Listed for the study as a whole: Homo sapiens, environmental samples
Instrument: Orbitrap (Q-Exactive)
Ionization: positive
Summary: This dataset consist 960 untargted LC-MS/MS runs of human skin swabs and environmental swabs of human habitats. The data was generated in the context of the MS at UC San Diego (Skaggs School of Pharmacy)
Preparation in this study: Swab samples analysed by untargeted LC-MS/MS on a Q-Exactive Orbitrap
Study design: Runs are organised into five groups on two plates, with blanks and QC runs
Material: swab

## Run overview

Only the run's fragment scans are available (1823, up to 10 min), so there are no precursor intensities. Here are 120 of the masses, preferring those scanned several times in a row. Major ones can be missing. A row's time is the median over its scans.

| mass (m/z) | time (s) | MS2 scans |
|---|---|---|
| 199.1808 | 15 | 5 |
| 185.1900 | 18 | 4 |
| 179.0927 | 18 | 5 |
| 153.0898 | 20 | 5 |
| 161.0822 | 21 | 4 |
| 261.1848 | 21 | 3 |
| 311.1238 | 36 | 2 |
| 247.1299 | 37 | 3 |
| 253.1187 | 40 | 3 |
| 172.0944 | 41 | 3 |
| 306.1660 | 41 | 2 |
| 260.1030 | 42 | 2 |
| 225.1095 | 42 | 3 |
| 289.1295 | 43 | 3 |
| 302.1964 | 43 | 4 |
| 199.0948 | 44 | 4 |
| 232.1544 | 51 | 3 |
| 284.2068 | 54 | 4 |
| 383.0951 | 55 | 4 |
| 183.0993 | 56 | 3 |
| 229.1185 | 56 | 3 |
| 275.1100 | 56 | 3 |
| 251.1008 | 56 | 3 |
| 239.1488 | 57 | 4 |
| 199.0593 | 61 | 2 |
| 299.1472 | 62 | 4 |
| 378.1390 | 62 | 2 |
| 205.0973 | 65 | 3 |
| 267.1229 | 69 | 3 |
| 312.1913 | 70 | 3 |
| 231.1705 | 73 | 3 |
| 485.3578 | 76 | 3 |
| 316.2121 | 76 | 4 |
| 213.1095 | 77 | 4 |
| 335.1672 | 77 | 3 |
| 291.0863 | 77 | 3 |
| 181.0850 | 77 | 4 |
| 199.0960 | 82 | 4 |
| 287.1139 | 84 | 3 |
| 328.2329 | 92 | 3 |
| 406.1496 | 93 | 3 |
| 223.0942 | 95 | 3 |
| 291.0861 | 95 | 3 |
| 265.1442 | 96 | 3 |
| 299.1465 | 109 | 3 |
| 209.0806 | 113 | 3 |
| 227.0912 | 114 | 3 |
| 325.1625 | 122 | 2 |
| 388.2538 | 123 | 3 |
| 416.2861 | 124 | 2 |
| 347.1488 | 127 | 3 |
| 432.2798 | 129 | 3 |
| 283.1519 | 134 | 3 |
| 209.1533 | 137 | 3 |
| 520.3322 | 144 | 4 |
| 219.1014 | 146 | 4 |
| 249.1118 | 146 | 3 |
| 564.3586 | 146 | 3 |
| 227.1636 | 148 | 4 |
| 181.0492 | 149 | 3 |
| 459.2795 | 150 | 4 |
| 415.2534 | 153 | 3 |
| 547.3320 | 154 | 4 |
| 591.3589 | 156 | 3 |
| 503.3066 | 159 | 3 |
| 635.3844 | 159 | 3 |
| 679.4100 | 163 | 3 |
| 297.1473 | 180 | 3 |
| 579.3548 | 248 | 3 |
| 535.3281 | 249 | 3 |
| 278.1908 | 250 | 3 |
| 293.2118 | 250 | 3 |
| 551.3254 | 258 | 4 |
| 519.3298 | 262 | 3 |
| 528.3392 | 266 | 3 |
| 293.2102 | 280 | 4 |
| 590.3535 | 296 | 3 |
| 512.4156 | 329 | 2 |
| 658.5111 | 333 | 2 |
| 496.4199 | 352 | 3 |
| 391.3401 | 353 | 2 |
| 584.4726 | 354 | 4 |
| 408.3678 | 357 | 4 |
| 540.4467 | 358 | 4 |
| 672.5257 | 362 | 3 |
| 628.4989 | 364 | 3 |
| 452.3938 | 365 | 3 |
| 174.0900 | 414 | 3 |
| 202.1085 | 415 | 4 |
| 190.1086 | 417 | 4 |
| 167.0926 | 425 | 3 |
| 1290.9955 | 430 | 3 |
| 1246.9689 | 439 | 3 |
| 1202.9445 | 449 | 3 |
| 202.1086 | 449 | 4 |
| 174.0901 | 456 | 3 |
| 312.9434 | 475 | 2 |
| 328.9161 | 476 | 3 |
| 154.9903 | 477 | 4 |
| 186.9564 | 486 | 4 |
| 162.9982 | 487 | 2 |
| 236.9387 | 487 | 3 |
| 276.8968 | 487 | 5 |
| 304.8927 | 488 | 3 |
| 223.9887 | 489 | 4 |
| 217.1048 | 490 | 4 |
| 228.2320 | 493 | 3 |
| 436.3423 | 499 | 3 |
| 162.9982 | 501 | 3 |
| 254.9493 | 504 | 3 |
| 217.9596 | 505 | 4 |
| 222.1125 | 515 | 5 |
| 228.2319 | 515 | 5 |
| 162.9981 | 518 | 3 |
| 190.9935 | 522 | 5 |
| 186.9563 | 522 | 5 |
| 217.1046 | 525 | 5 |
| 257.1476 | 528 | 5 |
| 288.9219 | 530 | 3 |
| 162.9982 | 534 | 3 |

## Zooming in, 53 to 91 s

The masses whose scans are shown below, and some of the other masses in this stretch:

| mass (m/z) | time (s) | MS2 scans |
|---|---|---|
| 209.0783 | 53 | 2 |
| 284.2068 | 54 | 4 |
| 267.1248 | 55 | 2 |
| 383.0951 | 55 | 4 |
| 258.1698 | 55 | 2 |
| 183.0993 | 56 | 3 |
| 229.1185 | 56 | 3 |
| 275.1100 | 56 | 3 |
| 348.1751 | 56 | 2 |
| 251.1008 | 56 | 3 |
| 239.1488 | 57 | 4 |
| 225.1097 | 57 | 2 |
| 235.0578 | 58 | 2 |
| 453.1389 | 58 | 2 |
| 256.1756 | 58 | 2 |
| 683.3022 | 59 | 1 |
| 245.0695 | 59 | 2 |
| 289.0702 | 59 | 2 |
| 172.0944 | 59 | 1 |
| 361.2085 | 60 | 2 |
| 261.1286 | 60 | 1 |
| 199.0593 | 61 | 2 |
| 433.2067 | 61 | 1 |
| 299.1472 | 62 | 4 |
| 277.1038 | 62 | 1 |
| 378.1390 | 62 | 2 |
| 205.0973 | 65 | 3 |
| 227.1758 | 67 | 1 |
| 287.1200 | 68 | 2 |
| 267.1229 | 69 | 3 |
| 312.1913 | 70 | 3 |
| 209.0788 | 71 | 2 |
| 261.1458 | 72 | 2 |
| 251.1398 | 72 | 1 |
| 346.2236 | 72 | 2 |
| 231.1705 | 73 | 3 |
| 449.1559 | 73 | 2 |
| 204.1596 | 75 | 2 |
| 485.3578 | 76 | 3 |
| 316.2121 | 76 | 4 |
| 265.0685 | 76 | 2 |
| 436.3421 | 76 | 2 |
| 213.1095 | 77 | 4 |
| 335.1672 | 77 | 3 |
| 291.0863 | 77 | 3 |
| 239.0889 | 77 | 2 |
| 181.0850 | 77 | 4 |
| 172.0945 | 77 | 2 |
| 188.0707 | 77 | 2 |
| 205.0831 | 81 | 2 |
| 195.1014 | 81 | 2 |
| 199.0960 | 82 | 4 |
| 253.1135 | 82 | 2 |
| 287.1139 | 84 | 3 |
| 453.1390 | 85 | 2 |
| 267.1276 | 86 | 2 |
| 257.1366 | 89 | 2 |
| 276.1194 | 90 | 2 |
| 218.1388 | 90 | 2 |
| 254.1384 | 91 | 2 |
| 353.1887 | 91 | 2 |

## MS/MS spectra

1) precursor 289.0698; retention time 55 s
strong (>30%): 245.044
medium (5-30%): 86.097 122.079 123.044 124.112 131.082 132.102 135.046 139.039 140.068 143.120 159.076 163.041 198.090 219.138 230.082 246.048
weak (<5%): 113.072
Low-mass fragments fit 159.076 C6H11N2O3+, 131.082 C5H11N2O2+, 123.044 C7H7O2+, 86.097 C5H12N+. Commonly read as 86.097 (leucine or isoleucine immonium), though other structures fit.

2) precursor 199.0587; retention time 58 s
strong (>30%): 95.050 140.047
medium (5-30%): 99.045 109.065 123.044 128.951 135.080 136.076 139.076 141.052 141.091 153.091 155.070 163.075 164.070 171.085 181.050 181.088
Tentatively Syringic acid, COc1cc(C(=O)O)cc(OC)c1O or a related isomer (C9H10O5, [M+H]+).
Peak formulas, by exact mass: 95.050 = C6H7O+ | 99.045 = C5H7O2+ | 109.065 = C7H9O+ (loss of C2H2O4) | 123.044 = C7H7O2+ (loss of C2H4O3) | 140.047 = C7H8O3+• | 155.070 = C8H11O3+ (loss of CO2) | 181.050 = C9H9O4+ (loss of H2O)
Candidates for C9H10O5 [M+H]+, with the chance of each: Syringic acid, COc1cc(C(=O)O)cc(OC)c1O: 0.33 | 3-Hydroxy-4,5-dimethoxybenzoic acid, COc1cc(C(=O)O)cc(O)c1OC: 0.16 | none of these: 0.51

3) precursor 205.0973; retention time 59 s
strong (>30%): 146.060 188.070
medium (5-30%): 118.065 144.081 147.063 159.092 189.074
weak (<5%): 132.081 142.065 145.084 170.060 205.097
C11H12N2O2, seen as [M+H]+. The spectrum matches Tryptophan, NC(Cc1c[nH]c2ccccc12)C(=O)O (MSI level 2). Could also be O=C(O)CNCc1c[nH]c2ccccc12.
Peak formulas, by exact mass: 118.065 = C8H8N+ (loss of C3H5NO2) | 132.081 = C9H10N+ (loss of C2H3NO2) | 142.065 = C10H8N+ (loss of CH5NO2) | 144.081 = C10H10N+ (loss of CH3NO2) | 146.060 = C9H8NO+ (loss of C2H5NO) | 159.092 = C10H11N2+ (loss of CH2O2) | 170.060 = C11H8NO+ (loss of H2O + NH3) | 188.070 = C11H10NO2+ (loss of NH3) | 205.097 = C11H13N2O2+ precursor

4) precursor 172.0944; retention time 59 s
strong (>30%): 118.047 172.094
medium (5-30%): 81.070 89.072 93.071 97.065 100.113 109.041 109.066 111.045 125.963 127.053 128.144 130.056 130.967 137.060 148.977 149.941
Low-mass fragments fit 100.113 C6H14N+.

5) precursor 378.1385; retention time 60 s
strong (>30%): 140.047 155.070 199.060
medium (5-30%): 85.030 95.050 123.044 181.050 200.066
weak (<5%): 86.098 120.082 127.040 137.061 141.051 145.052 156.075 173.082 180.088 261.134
Glucosyringic acid, COc1cc(C(=O)O)cc(OC)c1OC1OC(CO)C(O)C(O)C1O or a close isomer (C15H20O10, [M+NH4]+).
Peak formulas, by exact mass: 123.044 = C7H7O2+ | 140.047 = C7H8O3+• | 155.070 = C8H11O3+ | 181.050 = C9H9O4+ | 199.060 = C9H11O5+
Candidates for C15H20O10 [M+NH4]+, with the chance of each: Glucosyringic acid, COc1cc(C(=O)O)cc(OC)c1OC1OC(CO)C(O)C(O)C1O: 0.40 | Benzoic acid + 1O, 2MeO, O-Hex, COc1cc(C(=O)OC2OC(CO)C(O)C(O)C2O)cc(OC)c1O: 0.12 | none of these: 0.48

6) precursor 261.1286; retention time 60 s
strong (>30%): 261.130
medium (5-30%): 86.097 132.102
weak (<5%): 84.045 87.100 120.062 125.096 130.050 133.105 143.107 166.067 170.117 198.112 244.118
Low-mass fragments fit 130.050 C5H8NO3+, 86.097 C5H12N+, 84.045 C4H6NO+. Commonly read as 86.097 (leucine or isoleucine immonium), 84.045 (glutamate or glutamine fragment), though other structures fit.

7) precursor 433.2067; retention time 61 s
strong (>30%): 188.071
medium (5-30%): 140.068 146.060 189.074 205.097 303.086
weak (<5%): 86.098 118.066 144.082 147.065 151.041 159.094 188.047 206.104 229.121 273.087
Likely formula C21H28N4O6 ([M+H]+, ion C21H29N4O6+).
Peak formulas, by exact mass: 146.060 = C9H8NO+ | 188.071 = C11H10NO2+ | 205.097 = C11H13N2O2+ | 303.086 = C16H15O6+

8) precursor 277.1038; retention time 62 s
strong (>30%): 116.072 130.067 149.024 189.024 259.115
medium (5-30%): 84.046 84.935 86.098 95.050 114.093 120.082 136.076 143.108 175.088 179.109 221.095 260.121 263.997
Low-mass fragments fit 143.108 C8H15O2+, 116.072 C5H10NO2+.

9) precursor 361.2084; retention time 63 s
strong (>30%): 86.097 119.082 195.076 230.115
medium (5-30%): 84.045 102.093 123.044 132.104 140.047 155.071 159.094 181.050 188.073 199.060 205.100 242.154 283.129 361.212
Likely formula C15H28N4O6 ([M+H]+, ion C15H29N4O6+).
Peak formulas, by exact mass: 84.045 = C4H6NO+ | 86.097 = C5H12N+ | 119.082 = C4H11N2O2+ | 123.044 = C7H7O2+ | 155.071 = C8H11O3+ | 181.050 = C9H9O4+ | 195.076 = C9H11N2O3+ | 199.060 = C9H11O5+ | 230.115 = C9H16N3O4+ | 242.154 = C14H18N4+• | 283.129 = C13H19N2O5+ | 361.212 = C15H29N4O6+ precursor

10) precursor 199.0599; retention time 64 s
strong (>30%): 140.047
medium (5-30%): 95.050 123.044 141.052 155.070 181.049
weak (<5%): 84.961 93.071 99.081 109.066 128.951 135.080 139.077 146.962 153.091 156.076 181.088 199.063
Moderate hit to Syringic acid, COc1cc(C(=O)O)cc(OC)c1O; C9H10O5 as [M+H]+. The formula is firmer than the structure.
Peak formulas, by exact mass: 95.050 = C6H7O+ | 123.044 = C7H7O2+ (loss of C2H4O3) | 140.047 = C7H8O3+• | 155.070 = C8H11O3+ (loss of CO2) | 181.049 = C9H9O4+ (loss of H2O)

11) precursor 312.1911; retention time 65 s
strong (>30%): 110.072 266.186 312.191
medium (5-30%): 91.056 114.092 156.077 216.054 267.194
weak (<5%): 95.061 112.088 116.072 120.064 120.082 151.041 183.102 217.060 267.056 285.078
Likely formula C15H25N3O4 ([M+H]+, ion C15H26N3O4+).
Peak formulas, by exact mass: 95.061 = C5H7N2+ | 110.072 = C5H8N3+ | 112.088 = C5H10N3+ | 114.092 = C6H12NO+ | 116.072 = C5H10NO2+ | 120.082 = C8H10N+ | 156.077 = C6H10N3O2+ | 183.102 = C10H15O3+ | 266.186 = C14H24N3O2+ (loss of CH2O2) | 267.194 = C14H25N3O2+• | 312.191 = C15H26N3O4+ precursor
Candidates for C15H25N3O4 [M+H]+, with the chance of each: O=C(CCCCCCCCO)NC(Cc1cnc[nH]1)C(=O)O (in silico): 0.07 | CC(O)CCCCCCC(=O)NC(Cc1cnc[nH]1)C(=O)O (in silico): 0.03 | none of these: 0.90

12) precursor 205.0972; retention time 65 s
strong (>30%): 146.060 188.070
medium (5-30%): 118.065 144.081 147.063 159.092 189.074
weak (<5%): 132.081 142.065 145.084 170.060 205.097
C11H12N2O2, seen as [M+H]+. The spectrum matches Tryptophan, C(c1c[nH]c2ccccc12)C(N)C(=O)O (MSI level 2). Alternative with the same formula: O=C(O)CNCc1c[nH]c2ccccc12.
Peak formulas, by exact mass: 118.065 = C8H8N+ (loss of C3H5NO2) | 132.081 = C9H10N+ (loss of C2H3NO2) | 142.065 = C10H8N+ (loss of CH5NO2) | 144.081 = C10H10N+ (loss of CH3NO2) | 146.060 = C9H8NO+ (loss of C2H5NO) | 159.092 = C10H11N2+ (loss of CH2O2) | 170.060 = C11H8NO+ (loss of H2O + NH3) | 188.070 = C11H10NO2+ (loss of NH3) | 205.097 = C11H13N2O2+ precursor

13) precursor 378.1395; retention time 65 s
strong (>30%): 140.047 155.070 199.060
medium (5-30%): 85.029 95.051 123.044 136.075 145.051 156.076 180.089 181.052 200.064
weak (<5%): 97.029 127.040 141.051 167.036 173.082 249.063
Glucosyringic acid, COc1cc(C(=O)O)cc(OC)c1OC1OC(CO)C(O)C(O)C1O or a close isomer (C15H20O10, [M+NH4]+). Class: Tannins.
Peak formulas, by exact mass: 85.029 = C4H5O2+ | 123.044 = C7H7O2+ | 140.047 = C7H8O3+• | 155.070 = C8H11O3+ | 199.060 = C9H11O5+
Candidates for C15H20O10 [M+NH4]+, with the chance of each: Glucosyringic acid, COc1cc(C(=O)O)cc(OC)c1OC1OC(CO)C(O)C(O)C1O: 0.40 | Benzoic acid + 1O, 2MeO, O-Hex, COc1cc(C(=O)OC2OC(CO)C(O)C(O)C2O)cc(OC)c1O: 0.12 | none of these: 0.48

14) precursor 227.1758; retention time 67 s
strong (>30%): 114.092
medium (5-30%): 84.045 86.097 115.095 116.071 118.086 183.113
The ion is C12H23N2O2+.
Peak formulas, by exact mass: 84.045 = C4H6NO+ | 86.097 = C5H12N+ | 114.092 = C6H12NO+ | 116.071 = C5H10NO2+ | 118.086 = C5H12NO2+ | 183.113 = C9H15N2O2+ (loss of C3H8)

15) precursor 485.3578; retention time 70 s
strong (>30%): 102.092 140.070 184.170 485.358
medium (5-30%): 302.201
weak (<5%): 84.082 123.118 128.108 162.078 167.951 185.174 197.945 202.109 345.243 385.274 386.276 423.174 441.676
Likely formula C26H48N2O6 ([M+H]+, ion C26H49N2O6+).
Peak formulas, by exact mass: 84.082 = C5H10N+ | 102.092 = C5H12NO+ | 140.070 = C7H10NO2+ | 184.170 = C11H22NO+ | 485.358 = C26H49N2O6+ precursor
Candidates for C26H48N2O6 [M+H]+, with the chance of each: CC1(C)CC(OC(=O)CCC(=O)OC2CC(C)(C)N(CCO)C(C)(C)C2)CC(C)(C)N1CCO: 0.49 | CCON1C(C)(C)CC(OC(=O)CCC(=O)OC2CC(C)(C)N(OCC)C(C)(C)C2)CC1(C)C: 0.05 | none of these: 0.46

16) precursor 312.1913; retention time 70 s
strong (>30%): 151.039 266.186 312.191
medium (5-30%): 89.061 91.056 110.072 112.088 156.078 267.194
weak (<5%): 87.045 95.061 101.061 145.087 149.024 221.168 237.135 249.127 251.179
Likely formula C15H25N3O4 ([M+H]+, ion C15H26N3O4+). Class: Carboxylic acids and derivatives.
Peak formulas, by exact mass: 87.045 = C4H7O2+ | 95.061 = C5H7N2+ | 101.061 = C5H9O2+ | 110.072 = C5H8N3+ | 145.087 = C7H13O3+ | 149.024 = C8H5O3+ | 151.039 = C8H7O3+ | 266.186 = C14H24N3O2+ (loss of CH2O2) | 267.194 = C14H25N3O2+• | 312.191 = C15H26N3O4+ precursor
Candidates for C15H25N3O4 [M+H]+, with the chance of each: CCCCCC1OC(O)CC1n1cnc(CC(N)C(=O)O)c1: 0.09 | O=C(CCCCCCCCO)NC(Cc1cnc[nH]1)C(=O)O (in silico): 0.06 | none of these: 0.85

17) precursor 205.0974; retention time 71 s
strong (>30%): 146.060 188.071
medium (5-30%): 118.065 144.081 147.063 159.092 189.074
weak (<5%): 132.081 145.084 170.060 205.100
C11H12N2O2, seen as [M+H]+. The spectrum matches Tryptophan, NC(Cc1c[nH]c2ccccc12)C(=O)O (MSI level 2). Alternative with the same formula: O=C(O)CNCc1c[nH]c2ccccc12.
Peak formulas, by exact mass: 118.065 = C8H8N+ (loss of C3H5NO2) | 132.081 = C9H10N+ (loss of C2H3NO2) | 144.081 = C10H10N+ (loss of CH3NO2) | 146.060 = C9H8NO+ (loss of C2H5NO) | 159.092 = C10H11N2+ (loss of CH2O2) | 170.060 = C11H8NO+ (loss of H2O + NH3) | 188.071 = C11H10NO2+ (loss of NH3) | 205.100 = C11H13N2O2+ precursor

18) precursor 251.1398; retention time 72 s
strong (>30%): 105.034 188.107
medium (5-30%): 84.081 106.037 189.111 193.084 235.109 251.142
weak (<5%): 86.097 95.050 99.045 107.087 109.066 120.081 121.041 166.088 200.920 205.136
Likely 2-amino-6-(phenylformamido)hexanoic acid, NC(CCCCNC(=O)c1ccccc1)C(=O)O (C13H18N2O3, [M+H]+).
Peak formulas, by exact mass: 84.081 = C5H10N+ | 105.034 = C7H5O+ benzoyl | 188.107 = C12H14NO+ (loss of CH5NO2) | 235.109 = C12H15N2O3+ (loss of CH4) | 251.142 = C13H19N2O3+ precursor
Candidates for C13H18N2O3 [M+H]+, with the chance of each: 2-amino-6-(phenylformamido)hexanoic acid, NC(CCCCNC(=O)c1ccccc1)C(=O)O: 0.72 | none of these: 0.28

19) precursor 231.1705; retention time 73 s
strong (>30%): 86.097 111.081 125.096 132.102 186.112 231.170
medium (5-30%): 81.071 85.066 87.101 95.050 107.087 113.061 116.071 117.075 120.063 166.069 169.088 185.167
Likely formula C11H22N2O3 ([M+H]+, ion C11H23N2O3+).
Peak formulas, by exact mass: 85.066 = C5H9O+ | 86.097 = C5H12N+ | 111.081 = C7H11O+ | 116.071 = C5H10NO2+ | 125.096 = C8H13O+ | 132.102 = C6H14NO2+ (loss of C5H9NO) | 186.112 = C9H16NO3+ (loss of C2H7N) | 231.170 = C11H23N2O3+ precursor

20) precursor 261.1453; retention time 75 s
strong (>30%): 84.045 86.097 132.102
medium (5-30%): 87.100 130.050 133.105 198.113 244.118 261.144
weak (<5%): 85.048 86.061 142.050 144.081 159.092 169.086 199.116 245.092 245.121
gamma-Glutamylleucine, C11H20N2O5, [M+H]+, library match (level 2). SMILES CC(C)CC(N=C(O)CCC(N)C(=O)O)C(=O)O Isomers are not excluded.
Peak formulas, by exact mass: 84.045 = C4H6NO+ | 86.061 = C4H8NO+ | 86.097 = C5H12N+ | 130.050 = C5H8NO3+ | 132.102 = C6H14NO2+ | 142.050 = C6H8NO3+ | 169.086 = C9H13O3+ (loss of C2H8N2O2) | 198.113 = C10H16NO3+ (loss of CH5NO2) | 244.118 = C11H18NO5+ (loss of NH3) | 261.144 = C11H21N2O5+ precursor

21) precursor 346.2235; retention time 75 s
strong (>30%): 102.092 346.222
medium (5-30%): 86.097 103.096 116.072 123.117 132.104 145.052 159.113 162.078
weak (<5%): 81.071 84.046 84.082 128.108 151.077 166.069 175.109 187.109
Likely formula C17H31NO6 ([M+H]+, ion C17H32NO6+).
Peak formulas, by exact mass: 86.097 = C5H12N+ | 102.092 = C5H12NO+ | 123.117 = C9H15+ | 346.222 = C17H32NO6+ precursor
Candidates for C17H31NO6 [M+H]+, with the chance of each: CC1(C)CC(OC(=O)CCC(=O)OCCO)CC(C)(C)N1CCO (in silico): 0.16 | CC1(C)CC(OCCOC(=O)CCC(=O)O)CC(C)(C)N1CCO (in silico): 0.05 | none of these: 0.79

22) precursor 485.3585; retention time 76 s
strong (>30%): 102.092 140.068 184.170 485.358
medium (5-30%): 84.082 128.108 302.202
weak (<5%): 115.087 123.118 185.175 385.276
Likely formula C26H48N2O6 ([M+H]+, ion C26H49N2O6+).
Peak formulas, by exact mass: 84.082 = C5H10N+ | 102.092 = C5H12NO+ | 128.108 = C7H14NO+ | 184.170 = C11H22NO+ | 385.276 = C25H37O3+ | 485.358 = C26H49N2O6+ precursor
Candidates for C26H48N2O6 [M+H]+, with the chance of each: CC1(C)CC(OC(=O)CCC(=O)OC2CC(C)(C)N(CCO)C(C)(C)C2)CC(C)(C)N1CCO: 0.49 | CCON1C(C)(C)CC(OC(=O)CCC(=O)OC2CC(C)(C)N(OCC)C(C)(C)C2)CC1(C)C: 0.05 | none of these: 0.46

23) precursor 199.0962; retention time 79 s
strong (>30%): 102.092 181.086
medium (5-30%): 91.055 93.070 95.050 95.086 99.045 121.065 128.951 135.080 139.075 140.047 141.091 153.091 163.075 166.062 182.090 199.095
Likely formula C10H14O4 ([M+H]+, ion C10H15O4+).
Peak formulas, by exact mass: 91.055 = C7H7+ | 93.070 = C7H9+ | 95.050 = C6H7O+ | 95.086 = C7H11+ | 99.045 = C5H7O2+ | 121.065 = C8H9O+ (loss of C2H6O3) | 135.080 = C9H11O+ (loss of CH2O2 + H2O) | 139.075 = C8H11O2+ (loss of C2H4O2) | 140.047 = C7H8O3+• | 141.091 = C8H13O2+ (loss of C2H2O2) | 153.091 = C9H13O2+ (loss of CH2O2) | 163.075 = C10H11O2+ (loss of 2 H2O) | 166.062 = C9H10O3+• | 181.086 = C10H13O3+ (loss of H2O) | 199.095 = C10H15O4+ precursor

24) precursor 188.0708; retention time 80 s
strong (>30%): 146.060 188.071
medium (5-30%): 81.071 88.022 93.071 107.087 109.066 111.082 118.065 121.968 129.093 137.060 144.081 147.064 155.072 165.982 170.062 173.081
The ion is C11H10NO2+.
Peak formulas, by exact mass: 118.065 = C8H8N+ (loss of C3H2O2) | 144.081 = C10H10N+ (loss of CO2) | 146.060 = C9H8NO+ (loss of C2H2O) | 188.071 = C11H10NO2+ precursor

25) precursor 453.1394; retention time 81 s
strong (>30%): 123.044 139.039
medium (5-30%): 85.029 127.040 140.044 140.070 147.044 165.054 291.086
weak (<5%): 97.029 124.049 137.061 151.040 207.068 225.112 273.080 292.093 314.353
Likely formula C21H24O11 ([M+H]+, ion C21H25O11+).
Peak formulas, by exact mass: 85.029 = C4H5O2+ | 123.044 = C7H7O2+ | 127.040 = C6H7O3+ | 139.039 = C7H7O3+ | 147.044 = C9H7O2+ | 151.040 = C8H7O3+ | 165.054 = C9H9O3+ | 291.086 = C15H15O6+
Candidates for C21H24O11 [M+H]+, with the chance of each: Catechin 7-O-glucopyranoside, OCC1OC(Oc2cc(O)c3c(c2)OC(c2ccc(O)c(O)c2)C(O)C3)C(O)C(O)C1O: 0.50 | Catechin-5-O-glucoside, OCC1OC(Oc2cc(O)cc3c2CC(O)C(c2ccc(O)c(O)c2)O3)C(O)C(O)C1O: 0.17 | Catechin 4'-O-glucopyranoside, OCC1OC(Oc2ccc(C3Oc4cc(O)cc(O)c4CC3O)cc2O)C(O)C(O)C1O: 0.07 | Catechin 3'-glucoside, OCC1OC(Oc2cc(C3Oc4cc(O)cc(O)c4CC3O)ccc2O)C(O)C(O)C1O: 0.05 | none of these: 0.21

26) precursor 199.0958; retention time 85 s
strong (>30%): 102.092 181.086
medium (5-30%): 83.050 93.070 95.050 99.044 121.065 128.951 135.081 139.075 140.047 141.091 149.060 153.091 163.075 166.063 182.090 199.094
Likely formula C10H14O4 ([M+H]+, ion C10H15O4+).
Peak formulas, by exact mass: 83.050 = C5H7O+ | 93.070 = C7H9+ | 95.050 = C6H7O+ | 99.044 = C5H7O2+ | 121.065 = C8H9O+ (loss of C2H6O3) | 135.081 = C9H11O+ (loss of CH2O2 + H2O) | 139.075 = C8H11O2+ (loss of C2H4O2) | 140.047 = C7H8O3+• | 141.091 = C8H13O2+ (loss of C2H2O2) | 149.060 = C9H9O2+ | 153.091 = C9H13O2+ (loss of CH2O2) | 163.075 = C10H11O2+ (loss of 2 H2O) | 166.063 = C9H10O3+• | 181.086 = C10H13O3+ (loss of H2O)

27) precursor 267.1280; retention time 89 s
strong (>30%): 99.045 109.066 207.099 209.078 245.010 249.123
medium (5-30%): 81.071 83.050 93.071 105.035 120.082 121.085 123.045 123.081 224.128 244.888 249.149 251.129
Low-mass fragments fit 123.081 C8H11O+, 120.082 C8H10N+, 109.066 C7H9O+, 93.071 C7H9+, 83.050 C5H7O+, 81.071 C6H9+. Commonly read as 120.082 (phenylalanine immonium), though other structures fit.

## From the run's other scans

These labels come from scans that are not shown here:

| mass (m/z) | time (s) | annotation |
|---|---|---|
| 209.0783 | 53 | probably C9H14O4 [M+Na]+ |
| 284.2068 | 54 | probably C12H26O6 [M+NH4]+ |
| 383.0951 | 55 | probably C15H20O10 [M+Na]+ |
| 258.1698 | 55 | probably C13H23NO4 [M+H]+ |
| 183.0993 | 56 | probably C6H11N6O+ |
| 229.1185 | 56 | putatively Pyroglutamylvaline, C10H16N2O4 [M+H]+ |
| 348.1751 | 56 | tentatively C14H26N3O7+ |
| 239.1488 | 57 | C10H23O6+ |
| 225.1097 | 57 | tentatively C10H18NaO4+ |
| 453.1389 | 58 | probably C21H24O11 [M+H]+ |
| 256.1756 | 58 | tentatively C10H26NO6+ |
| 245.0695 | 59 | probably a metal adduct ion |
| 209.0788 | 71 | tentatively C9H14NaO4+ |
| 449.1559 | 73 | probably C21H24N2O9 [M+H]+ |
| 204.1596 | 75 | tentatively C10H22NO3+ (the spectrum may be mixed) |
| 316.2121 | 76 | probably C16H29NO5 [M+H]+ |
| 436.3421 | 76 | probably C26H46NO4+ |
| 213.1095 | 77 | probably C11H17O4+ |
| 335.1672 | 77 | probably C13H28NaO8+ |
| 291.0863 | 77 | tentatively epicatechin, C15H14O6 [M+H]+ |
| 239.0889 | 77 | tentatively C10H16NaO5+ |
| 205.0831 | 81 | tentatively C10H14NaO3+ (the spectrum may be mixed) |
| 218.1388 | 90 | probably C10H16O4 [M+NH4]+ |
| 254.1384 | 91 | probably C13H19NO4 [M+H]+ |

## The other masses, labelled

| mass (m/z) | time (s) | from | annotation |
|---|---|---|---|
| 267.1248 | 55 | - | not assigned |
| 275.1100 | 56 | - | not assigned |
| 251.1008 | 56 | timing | probably [M+Na]+ of the molecule that gives 229.1185 (putatively Pyroglutamylvaline) |
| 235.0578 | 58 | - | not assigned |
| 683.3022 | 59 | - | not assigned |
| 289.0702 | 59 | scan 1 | not assigned |
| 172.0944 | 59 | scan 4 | not assigned |
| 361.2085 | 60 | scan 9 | probably C15H28N4O6 [M+H]+ |
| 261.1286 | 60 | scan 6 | not assigned |
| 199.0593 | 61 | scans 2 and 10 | tentatively Syringic acid or an isomer, C9H10O5 [M+H]+ |
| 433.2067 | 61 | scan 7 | probably C21H28N4O6 [M+H]+ |
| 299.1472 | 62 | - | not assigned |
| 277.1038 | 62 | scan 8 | not assigned |
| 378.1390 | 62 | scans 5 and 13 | Glucosyringic acid or an isomer, C15H20O10 [M+NH4]+ |
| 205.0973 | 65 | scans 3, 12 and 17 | putatively Tryptophan or an isomer, C11H12N2O2 [M+H]+ |
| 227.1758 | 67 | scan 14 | C12H23N2O2+ |
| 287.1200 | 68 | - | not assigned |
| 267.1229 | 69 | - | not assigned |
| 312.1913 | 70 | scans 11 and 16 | probably C15H25N3O4 [M+H]+ |
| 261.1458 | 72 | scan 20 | putatively gamma-Glutamylleucine or an isomer, C11H20N2O5 [M+H]+ |
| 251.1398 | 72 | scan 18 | likely 2-amino-6-(phenylformamido)hexanoic acid, C13H18N2O3 [M+H]+ |
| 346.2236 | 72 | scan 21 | probably C17H31NO6 [M+H]+ |
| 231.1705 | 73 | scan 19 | probably C11H22N2O3 [M+H]+ |
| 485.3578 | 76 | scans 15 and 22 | probably C26H48N2O6 [M+H]+ |
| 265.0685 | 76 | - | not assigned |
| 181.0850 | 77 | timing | probably [M+H-H2O]+ of the molecule that gives 199.0960 (C10H14O4) |
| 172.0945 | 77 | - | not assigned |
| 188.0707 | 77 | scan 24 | C11H10NO2+ |
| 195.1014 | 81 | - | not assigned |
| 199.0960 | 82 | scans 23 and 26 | probably C10H14O4 [M+H]+ |
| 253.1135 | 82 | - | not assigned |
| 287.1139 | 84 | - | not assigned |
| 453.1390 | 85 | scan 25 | probably C21H24O11 [M+H]+ |
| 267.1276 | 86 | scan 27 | not assigned |
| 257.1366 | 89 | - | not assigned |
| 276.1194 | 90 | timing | probably [M+Na]+ of the molecule that gives 254.1384 (C13H19NO4) |
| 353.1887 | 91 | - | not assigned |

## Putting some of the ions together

- At 56 s, 2 masses probably come from one molecule, putatively Pyroglutamylvaline (C10H16N2O4): 229.1185 [M+H]+ and 251.1008 [M+Na]+.
- At 82 s, 2 masses probably come from one molecule, C10H14O4: 199.0960 [M+H]+ and 181.0850 [M+H-H2O]+.
- At 91 s, 2 masses probably come from one molecule, C13H19NO4: 254.1384 [M+H]+ and 276.1194 [M+Na]+.